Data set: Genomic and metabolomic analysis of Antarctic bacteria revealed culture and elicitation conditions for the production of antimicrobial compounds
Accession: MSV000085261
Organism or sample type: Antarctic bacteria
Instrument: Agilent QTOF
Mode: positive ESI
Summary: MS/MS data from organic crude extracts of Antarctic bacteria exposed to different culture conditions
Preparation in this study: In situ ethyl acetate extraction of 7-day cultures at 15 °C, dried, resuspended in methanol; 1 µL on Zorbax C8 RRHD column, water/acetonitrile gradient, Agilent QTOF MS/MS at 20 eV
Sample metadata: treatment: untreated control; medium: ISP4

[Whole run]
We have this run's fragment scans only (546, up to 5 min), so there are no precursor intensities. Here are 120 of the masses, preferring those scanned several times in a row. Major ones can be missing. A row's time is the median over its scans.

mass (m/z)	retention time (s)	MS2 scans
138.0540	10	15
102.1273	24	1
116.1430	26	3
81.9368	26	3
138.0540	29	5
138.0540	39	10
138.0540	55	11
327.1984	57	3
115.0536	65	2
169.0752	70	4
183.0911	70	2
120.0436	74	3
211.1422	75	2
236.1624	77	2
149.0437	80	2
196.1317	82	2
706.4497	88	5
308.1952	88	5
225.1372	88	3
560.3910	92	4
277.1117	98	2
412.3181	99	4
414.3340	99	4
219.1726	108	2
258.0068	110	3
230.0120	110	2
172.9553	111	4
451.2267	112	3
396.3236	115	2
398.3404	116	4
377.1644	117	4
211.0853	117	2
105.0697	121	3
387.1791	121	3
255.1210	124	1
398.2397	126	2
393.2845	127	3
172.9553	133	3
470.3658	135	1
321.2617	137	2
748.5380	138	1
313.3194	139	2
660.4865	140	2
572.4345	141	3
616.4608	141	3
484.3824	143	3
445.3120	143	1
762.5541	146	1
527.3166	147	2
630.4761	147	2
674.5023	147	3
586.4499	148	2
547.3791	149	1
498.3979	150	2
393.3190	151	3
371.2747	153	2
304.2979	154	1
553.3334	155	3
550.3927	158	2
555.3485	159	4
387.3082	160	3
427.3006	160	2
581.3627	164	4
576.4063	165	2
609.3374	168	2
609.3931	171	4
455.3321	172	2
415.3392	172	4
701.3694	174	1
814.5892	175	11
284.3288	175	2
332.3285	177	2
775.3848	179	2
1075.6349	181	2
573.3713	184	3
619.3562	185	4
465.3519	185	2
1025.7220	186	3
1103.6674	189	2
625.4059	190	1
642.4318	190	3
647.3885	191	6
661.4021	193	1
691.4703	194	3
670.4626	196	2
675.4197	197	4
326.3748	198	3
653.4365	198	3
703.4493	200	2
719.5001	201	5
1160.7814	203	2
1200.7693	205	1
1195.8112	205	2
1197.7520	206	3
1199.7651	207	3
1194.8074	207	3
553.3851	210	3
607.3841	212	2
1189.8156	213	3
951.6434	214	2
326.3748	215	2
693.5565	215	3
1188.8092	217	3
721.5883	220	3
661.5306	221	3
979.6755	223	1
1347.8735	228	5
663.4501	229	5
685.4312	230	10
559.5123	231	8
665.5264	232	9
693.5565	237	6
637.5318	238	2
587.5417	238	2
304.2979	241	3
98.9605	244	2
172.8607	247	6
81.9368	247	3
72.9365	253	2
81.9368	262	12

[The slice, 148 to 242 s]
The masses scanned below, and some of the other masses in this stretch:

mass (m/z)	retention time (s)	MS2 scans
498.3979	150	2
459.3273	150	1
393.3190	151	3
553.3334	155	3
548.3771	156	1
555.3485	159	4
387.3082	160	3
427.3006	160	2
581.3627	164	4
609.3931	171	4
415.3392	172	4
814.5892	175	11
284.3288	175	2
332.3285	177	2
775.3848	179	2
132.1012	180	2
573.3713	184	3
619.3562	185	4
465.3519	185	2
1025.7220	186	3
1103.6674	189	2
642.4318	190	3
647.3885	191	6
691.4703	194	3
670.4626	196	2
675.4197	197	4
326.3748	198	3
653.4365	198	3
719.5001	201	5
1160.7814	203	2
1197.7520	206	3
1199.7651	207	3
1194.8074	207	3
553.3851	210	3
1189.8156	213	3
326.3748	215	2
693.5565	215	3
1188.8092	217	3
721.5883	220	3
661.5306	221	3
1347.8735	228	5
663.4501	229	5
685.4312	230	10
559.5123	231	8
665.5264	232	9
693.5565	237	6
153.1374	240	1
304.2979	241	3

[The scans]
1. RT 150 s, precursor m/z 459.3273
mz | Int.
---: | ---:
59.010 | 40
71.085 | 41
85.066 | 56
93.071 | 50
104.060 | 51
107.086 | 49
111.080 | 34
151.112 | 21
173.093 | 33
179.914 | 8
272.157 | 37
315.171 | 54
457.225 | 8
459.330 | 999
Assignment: Ion C23H48NaO7+, likely [M+Na]+ of C23H48O7; structure open. Estimated probability 0.90. Likely class: Organooxygen compounds. Another ion of the same compound would help confirm this.
Peak formulas, by exact mass: 71.085 C5H11+ | 85.066 C5H9O+ | 107.086 C8H11+ | 111.080 C7H11O+ | 151.112 C10H15O+ | 459.330 C23H48NaO7+ precursor

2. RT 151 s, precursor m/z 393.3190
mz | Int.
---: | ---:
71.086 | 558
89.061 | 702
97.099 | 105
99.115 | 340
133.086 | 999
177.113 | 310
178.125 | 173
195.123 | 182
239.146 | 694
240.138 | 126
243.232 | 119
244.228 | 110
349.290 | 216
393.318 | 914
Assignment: Ion C21H45O6+, likely [M+H]+ of C21H44O6; structure open. Estimated probability 0.95. Likely class: Organooxygen compounds.
Ranked candidates for C21H44O6 [M+H]+: 2-[2-[2-[2-(2-undecoxyethoxy)ethoxy]ethoxy]ethoxy]ethanol, CCCCCCCCCCCOCCOCCOCCOCCOCCO: 0.46 | CC(C)CCCCCCCCOCCOCCOCCOCCOCCO: 0.08 | none of these: 0.46
Peak formulas, by exact mass: 71.086 C5H11+ | 97.099 C7H13+ | 99.115 C7H15+ | 195.123 C8H19O5+ (loss of C13H26O) | 243.232 C15H31O2+ (loss of C6H14O4) | 393.318 C21H45O6+ precursor

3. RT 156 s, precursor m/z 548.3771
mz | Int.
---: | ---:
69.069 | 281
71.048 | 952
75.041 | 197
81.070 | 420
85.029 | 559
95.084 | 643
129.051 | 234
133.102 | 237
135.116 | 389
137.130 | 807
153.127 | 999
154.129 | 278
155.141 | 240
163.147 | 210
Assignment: Ion C28H54NO9+, likely [M+NH4]+ of C28H50O9; structure open. Estimated probability 0.91. Likely class: Fatty Acyls.
Peak formulas, by exact mass: 69.069 C5H9+ | 71.048 C4H7O+ | 81.070 C6H9+ | 85.029 C4H5O2+ | 95.084 C7H11+ | 133.102 C10H13+ | 135.116 C10H15+ | 153.127 C10H17O+ | 163.147 C12H19+

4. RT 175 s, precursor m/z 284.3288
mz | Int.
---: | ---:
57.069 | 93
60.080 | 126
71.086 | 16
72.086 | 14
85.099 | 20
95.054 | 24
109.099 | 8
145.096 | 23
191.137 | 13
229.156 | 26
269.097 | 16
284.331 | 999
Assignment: Likely cetrimonium, CCCCCCCCCCCCCCCC[N+](C)(C)C or a close isomer (C19H42N, [M]+). A better scan would help confirm this. Estimated probability 0.83.
Peak formulas, by exact mass: 57.069 C4H9+ | 60.080 C3H10N+ | 71.086 C5H11+ | 284.331 C19H42N+ precursor

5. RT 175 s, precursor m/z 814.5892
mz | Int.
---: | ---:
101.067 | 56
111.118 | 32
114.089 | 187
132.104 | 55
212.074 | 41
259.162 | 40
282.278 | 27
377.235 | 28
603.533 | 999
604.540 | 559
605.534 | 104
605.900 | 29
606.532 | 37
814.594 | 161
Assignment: Ion C45H85NO9P+, likely [M+H]+ of C45H84NO9P; structure open. Estimated probability 0.75. Likely class: Glycerophospholipids.
Ranked candidates for C45H84NO9P [M+H]+: CCCCCCCCC=CCCCCCCCC(=O)OCC(COP(=O)(O)OCCNC(=O)CCC)OC(=O)CCCCCCCC=CCCCCCCCC: 0.50 | none of these: 0.50
Peak formulas, by exact mass: 603.533 C39H71O4+ | 814.594 C45H85NO9P+ precursor

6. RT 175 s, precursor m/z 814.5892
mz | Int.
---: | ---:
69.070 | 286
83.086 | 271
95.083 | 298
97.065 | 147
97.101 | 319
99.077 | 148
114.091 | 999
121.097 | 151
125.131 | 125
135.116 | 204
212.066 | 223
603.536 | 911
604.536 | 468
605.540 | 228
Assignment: Ion C45H85NO9P+, likely [M+H]+ of C45H84NO9P; structure open. Estimated probability 0.82. Likely class: Glycerophospholipids.
Ranked candidates for C45H84NO9P [M+H]+: CCCCCCCCC=CCCCCCCCC(=O)OCC(COP(=O)(O)OCCNC(=O)CCC)OC(=O)CCCCCCCC=CCCCCCCCC: 0.43 | CCCCCC=CCC=CCCCCCCCCCC(=O)OC(COC(=O)CCCCCCCCCCCCCCC)COP(=O)(O)OCCNC(=O)CCC (in silico): 0.03 | none of these: 0.54
Peak formulas, by exact mass: 69.070 C5H9+ | 83.086 C6H11+ | 97.065 C6H9O+ | 97.101 C7H13+ | 114.091 C6H12NO+ | 125.131 C9H17+ | 135.116 C10H15+ | 212.066 C6H15NO5P+ | 603.536 C39H71O4+ | 604.536 C35H75NO4P+

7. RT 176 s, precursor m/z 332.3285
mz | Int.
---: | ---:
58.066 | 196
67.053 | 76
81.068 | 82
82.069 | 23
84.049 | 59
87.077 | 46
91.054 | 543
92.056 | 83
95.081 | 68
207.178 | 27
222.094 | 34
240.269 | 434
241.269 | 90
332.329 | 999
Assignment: Likely Benzyl-dimethyl-tetradecylammonium, CCCCCCCCCCCCCC[N+](C)(C)Cc1ccccc1 or a close isomer (C23H42N, [M]+). Estimated probability 0.89. Likely class: Benzene and substituted derivatives. A better scan would help confirm this.
Peak formulas, by exact mass: 58.066 C3H8N+ | 67.053 C5H7+ | 91.054 C7H7+ | 240.269 C16H34N+ (loss of C7H8) | 332.329 C23H42N+ precursor

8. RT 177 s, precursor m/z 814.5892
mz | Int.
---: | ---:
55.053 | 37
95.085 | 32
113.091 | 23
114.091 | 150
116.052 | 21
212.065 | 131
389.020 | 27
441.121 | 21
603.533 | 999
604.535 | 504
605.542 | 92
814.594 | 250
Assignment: Ion C45H85NO9P+, likely [M+H]+ of C45H84NO9P; structure open. Estimated probability 0.76. Likely class: Glycerophospholipids.
Ranked candidates for C45H84NO9P [M+H]+: CCCCCCCCC=CCCCCCCCC(=O)OCC(COP(=O)(O)OCCNC(=O)CCC)OC(=O)CCCCCCCC=CCCCCCCCC: 0.50 | none of these: 0.50
Peak formulas, by exact mass: 114.091 C6H12NO+ | 603.533 C39H71O4+ | 814.594 C45H85NO9P+ precursor

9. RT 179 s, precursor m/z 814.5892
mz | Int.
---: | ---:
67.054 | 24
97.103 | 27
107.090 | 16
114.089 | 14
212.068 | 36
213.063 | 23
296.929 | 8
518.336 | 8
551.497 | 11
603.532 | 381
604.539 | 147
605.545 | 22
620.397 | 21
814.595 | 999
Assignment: Ion C45H85NO9P+, likely [M+H]+ of C45H84NO9P; structure open. Estimated probability 0.76. Likely class: Glycerophospholipids.
Ranked candidates for C45H84NO9P [M+H]+: CCCCCCCCC=CCCCCCCCC(=O)OCC(COP(=O)(O)OCCNC(=O)CCC)OC(=O)CCCCCCCC=CCCCCCCCC: 0.50 | none of these: 0.50
Peak formulas, by exact mass: 67.054 C5H7+ | 603.532 C39H71O4+ | 814.595 C45H85NO9P+ precursor

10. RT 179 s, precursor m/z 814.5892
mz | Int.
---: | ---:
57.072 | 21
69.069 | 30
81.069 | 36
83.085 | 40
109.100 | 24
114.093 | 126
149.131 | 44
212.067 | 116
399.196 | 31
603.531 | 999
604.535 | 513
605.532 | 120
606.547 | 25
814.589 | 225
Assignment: Ion C45H85NO9P+, likely [M+H]+ of C45H84NO9P; structure open. Estimated probability 0.76. Likely class: Glycerophospholipids.
Ranked candidates for C45H84NO9P [M+H]+: CCCCCCCCC=CCCCCCCCC(=O)OCC(COP(=O)(O)OCCNC(=O)CCC)OC(=O)CCCCCCCC=CCCCCCCCC: 0.50 | none of these: 0.50
Peak formulas, by exact mass: 149.131 C11H17+ | 212.067 C6H15NO5P+ | 603.531 C39H71O4+ | 814.589 C45H85NO9P+ precursor

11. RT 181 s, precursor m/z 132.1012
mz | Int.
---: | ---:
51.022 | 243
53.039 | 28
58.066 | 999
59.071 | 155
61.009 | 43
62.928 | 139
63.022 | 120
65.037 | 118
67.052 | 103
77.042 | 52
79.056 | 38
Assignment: Ion C6H14NO2+, likely [M+H]+ of C6H13NO2; structure open. Estimated probability 0.71.
Ranked candidates: Alanine betaine, CC(C(=O)[O-])[N+](C)(C)C as [M+H]+: 0.28 | (2-methoxy-2-oxoethyl)-trimethylazanium, COC(=O)C[N+](C)(C)C as [M]+: 0.07 | Beta-alanine betaine, C[N+](C)(C)CCC(=O)[O-] as [M+H]+: 0.04 | (3-hydroxy-2-oxopropyl)-trimethylazanium, C[N+](C)(C)CC(=O)CO as [M]+: 0.04 | none of these: 0.57
Peak formulas, by exact mass: 51.022 C4H3+ | 58.066 C3H8N+ (loss of C3H6O2) | 63.022 C5H3+

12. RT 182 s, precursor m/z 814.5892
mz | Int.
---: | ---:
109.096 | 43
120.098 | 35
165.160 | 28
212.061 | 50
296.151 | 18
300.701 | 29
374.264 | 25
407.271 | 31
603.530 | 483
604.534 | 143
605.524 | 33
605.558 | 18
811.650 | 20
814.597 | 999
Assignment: Ion formula probably C45H85NO9P+. Estimated probability 0.62.
Ranked candidates for C45H84NO9P [M+H]+: CCCCCCCCC=CCCCCCCCC(=O)OCC(COP(=O)(O)OCCNC(=O)CCC)OC(=O)CCCCCCCC=CCCCCCCCC: 0.46 | none of these: 0.54

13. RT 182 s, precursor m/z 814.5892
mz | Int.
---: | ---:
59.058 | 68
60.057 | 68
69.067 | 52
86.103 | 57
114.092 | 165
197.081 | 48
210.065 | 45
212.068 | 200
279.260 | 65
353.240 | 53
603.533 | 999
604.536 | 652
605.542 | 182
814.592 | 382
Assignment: Ion C45H85NO9P+, likely [M+H]+ of C45H84NO9P; structure open. Estimated probability 0.74. Likely class: Glycerophospholipids.
Ranked candidates for C45H84NO9P [M+H]+: CCCCCCCCC=CCCCCCCCC(=O)OCC(COP(=O)(O)OCCNC(=O)CCC)OC(=O)CCCCCCCC=CCCCCCCCC: 0.50 | none of these: 0.50
Peak formulas, by exact mass: 114.092 C6H12NO+ | 197.081 C10H13O4+ | 603.533 C39H71O4+ | 604.536 C35H75NO4P+ | 814.592 C45H85NO9P+ precursor

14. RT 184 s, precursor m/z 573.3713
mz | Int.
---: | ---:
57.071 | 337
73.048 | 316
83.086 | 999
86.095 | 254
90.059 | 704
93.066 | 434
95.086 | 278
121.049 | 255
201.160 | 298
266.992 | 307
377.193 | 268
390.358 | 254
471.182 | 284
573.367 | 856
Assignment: Small ions: 95.086 C7H11+, 86.095 C5H12N+, 83.086 C6H11+, 57.071 C4H9+.

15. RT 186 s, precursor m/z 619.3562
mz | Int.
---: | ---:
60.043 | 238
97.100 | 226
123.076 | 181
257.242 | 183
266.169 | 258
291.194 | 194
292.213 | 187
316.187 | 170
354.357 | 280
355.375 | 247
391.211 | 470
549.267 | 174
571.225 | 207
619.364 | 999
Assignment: Small ions: 97.100 C7H13+, 60.043 C2H6NO+.

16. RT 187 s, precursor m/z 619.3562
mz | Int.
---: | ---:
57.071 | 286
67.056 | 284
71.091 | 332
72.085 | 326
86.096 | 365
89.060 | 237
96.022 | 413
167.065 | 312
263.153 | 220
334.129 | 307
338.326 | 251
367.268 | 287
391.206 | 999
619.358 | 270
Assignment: Small ions: 89.060 C4H9O2+, 86.096 C5H12N+.

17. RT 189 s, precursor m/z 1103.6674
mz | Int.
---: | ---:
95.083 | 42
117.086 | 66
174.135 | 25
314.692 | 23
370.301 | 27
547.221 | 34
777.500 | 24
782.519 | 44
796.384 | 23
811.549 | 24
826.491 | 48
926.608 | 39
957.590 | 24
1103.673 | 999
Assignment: Unknown.

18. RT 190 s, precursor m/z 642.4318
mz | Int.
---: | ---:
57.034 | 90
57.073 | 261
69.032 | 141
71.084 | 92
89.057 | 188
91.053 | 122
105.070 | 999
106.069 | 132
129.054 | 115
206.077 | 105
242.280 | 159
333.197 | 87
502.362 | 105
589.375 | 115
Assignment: Small ions: 71.084 C5H11+, 57.034 C3H5O+.

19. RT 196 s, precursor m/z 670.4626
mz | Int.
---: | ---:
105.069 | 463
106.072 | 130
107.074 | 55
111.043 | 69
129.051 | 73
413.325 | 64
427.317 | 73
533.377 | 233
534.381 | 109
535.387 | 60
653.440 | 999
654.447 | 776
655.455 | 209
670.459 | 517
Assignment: Ion C40H64NO7+, likely [M+NH4]+ of C40H60O7; structure open. A better scan would help confirm this. Estimated probability 0.71.
Ranked candidates for C40H60O7 [M+NH4]+: CCCCCCCCCCCCCCCCCC(=O)OCC(O)C1OC(c2ccc(C)cc2)OC2COC(c3ccc(C)cc3)OC21: 0.35 | none of these: 0.65
Peak formulas, by exact mass: 105.069 C8H9+ | 111.043 C6H7O2+ | 413.325 C24H45O5+ | 427.317 C28H43O3+ | 533.377 C32H53O6+ (loss of C8H11NO) | 535.387 C39H51O+ | 653.440 C40H61O7+ (loss of NH3) | 670.459 C40H64NO7+ precursor

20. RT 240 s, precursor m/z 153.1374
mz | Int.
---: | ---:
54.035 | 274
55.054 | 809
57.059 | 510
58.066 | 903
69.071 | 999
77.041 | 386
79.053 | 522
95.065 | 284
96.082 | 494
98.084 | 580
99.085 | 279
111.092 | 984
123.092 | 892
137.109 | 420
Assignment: Composition C9H17N2+; not identified further. Estimated probability 1.00. Likely class: Azepanes.
Peak formulas, by exact mass: 55.054 C4H7+ (loss of C5H10N2) | 58.066 C3H8N+ (loss of C6H9N) | 69.071 C5H9+ (loss of C4H8N2) | 79.053 C6H7+ (loss of C3H10N2) | 96.082 C6H10N+ (loss of C3H7N) | 111.092 C6H11N2+ (loss of C3H6) | 123.092 C7H11N2+ (loss of C2H6)

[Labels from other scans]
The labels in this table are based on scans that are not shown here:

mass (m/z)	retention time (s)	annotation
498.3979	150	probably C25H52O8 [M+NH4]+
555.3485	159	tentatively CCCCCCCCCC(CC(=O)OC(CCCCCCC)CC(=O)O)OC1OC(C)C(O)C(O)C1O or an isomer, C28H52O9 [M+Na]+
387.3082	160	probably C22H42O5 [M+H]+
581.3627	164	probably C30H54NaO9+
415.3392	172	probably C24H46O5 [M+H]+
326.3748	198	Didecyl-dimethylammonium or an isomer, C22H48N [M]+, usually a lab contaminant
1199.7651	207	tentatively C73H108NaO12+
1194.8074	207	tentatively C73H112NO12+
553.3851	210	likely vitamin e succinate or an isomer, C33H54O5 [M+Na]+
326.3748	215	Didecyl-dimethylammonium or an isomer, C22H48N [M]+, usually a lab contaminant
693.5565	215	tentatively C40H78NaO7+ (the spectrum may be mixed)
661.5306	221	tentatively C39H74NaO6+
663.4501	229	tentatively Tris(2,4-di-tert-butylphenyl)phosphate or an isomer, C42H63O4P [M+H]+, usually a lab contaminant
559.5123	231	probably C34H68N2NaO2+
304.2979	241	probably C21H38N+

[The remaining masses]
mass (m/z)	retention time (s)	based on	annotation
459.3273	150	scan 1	probably C23H48O7 [M+Na]+
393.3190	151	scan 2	probably C21H44O6 [M+H]+
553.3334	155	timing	probably [M+Na]+ of the molecule that gives 548.3771 (C28H50O9)
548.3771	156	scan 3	probably C28H50O9 [M+NH4]+
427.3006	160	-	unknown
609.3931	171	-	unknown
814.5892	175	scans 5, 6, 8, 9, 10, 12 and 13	probably C45H84NO9P [M+H]+
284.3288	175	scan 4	likely cetrimonium or an isomer, C19H42N [M]+, usually a lab contaminant
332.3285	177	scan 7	likely Benzyl-dimethyl-tetradecylammonium or an isomer, C23H42N [M]+, usually a lab contaminant
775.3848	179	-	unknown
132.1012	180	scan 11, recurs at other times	probably C6H13NO2 [M+H]+ (perhaps background, or a peak's tail)
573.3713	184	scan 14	unknown
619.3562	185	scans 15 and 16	unknown
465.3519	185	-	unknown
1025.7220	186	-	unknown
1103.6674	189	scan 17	unknown
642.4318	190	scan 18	unknown
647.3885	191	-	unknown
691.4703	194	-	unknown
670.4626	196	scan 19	probably C40H60O7 [M+NH4]+
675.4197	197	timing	probably [M+Na]+ of the molecule that gives 670.4626 (C40H60O7)
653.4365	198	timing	probably [M+H]+ of the molecule that gives 670.4626 (C40H60O7)
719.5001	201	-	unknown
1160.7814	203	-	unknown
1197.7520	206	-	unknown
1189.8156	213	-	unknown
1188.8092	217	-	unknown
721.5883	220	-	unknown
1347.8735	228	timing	probably [2M+Na]+ of the molecule that gives 663.4501 (tentatively Tris(2,4-di-tert-butylphenyl)phosphate or an isomer), usually a lab contaminant
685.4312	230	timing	probably [M+Na]+ of the molecule that gives 663.4501 (tentatively Tris(2,4-di-tert-butylphenyl)phosphate or an isomer), usually a lab contaminant
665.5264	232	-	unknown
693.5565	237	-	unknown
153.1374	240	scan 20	C9H17N2+

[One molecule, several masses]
- At 156 s, 2 masses probably come from one molecule, C28H50O9: 548.3771 [M+NH4]+ and 553.3334 [M+Na]+.
- At 196 s, 3 masses probably come from one molecule, C40H60O7: 670.4626 [M+NH4]+, 653.4365 [M+H]+ and 675.4197 [M+Na]+.
- At 229 s, 3 masses probably come from one molecule, tentatively Tris(2,4-di-tert-butylphenyl)phosphate or an isomer (C42H63O4P), usually a lab contaminant: 663.4501 [M+H]+, 685.4312 [M+Na]+ and 1347.8735 [2M+Na]+.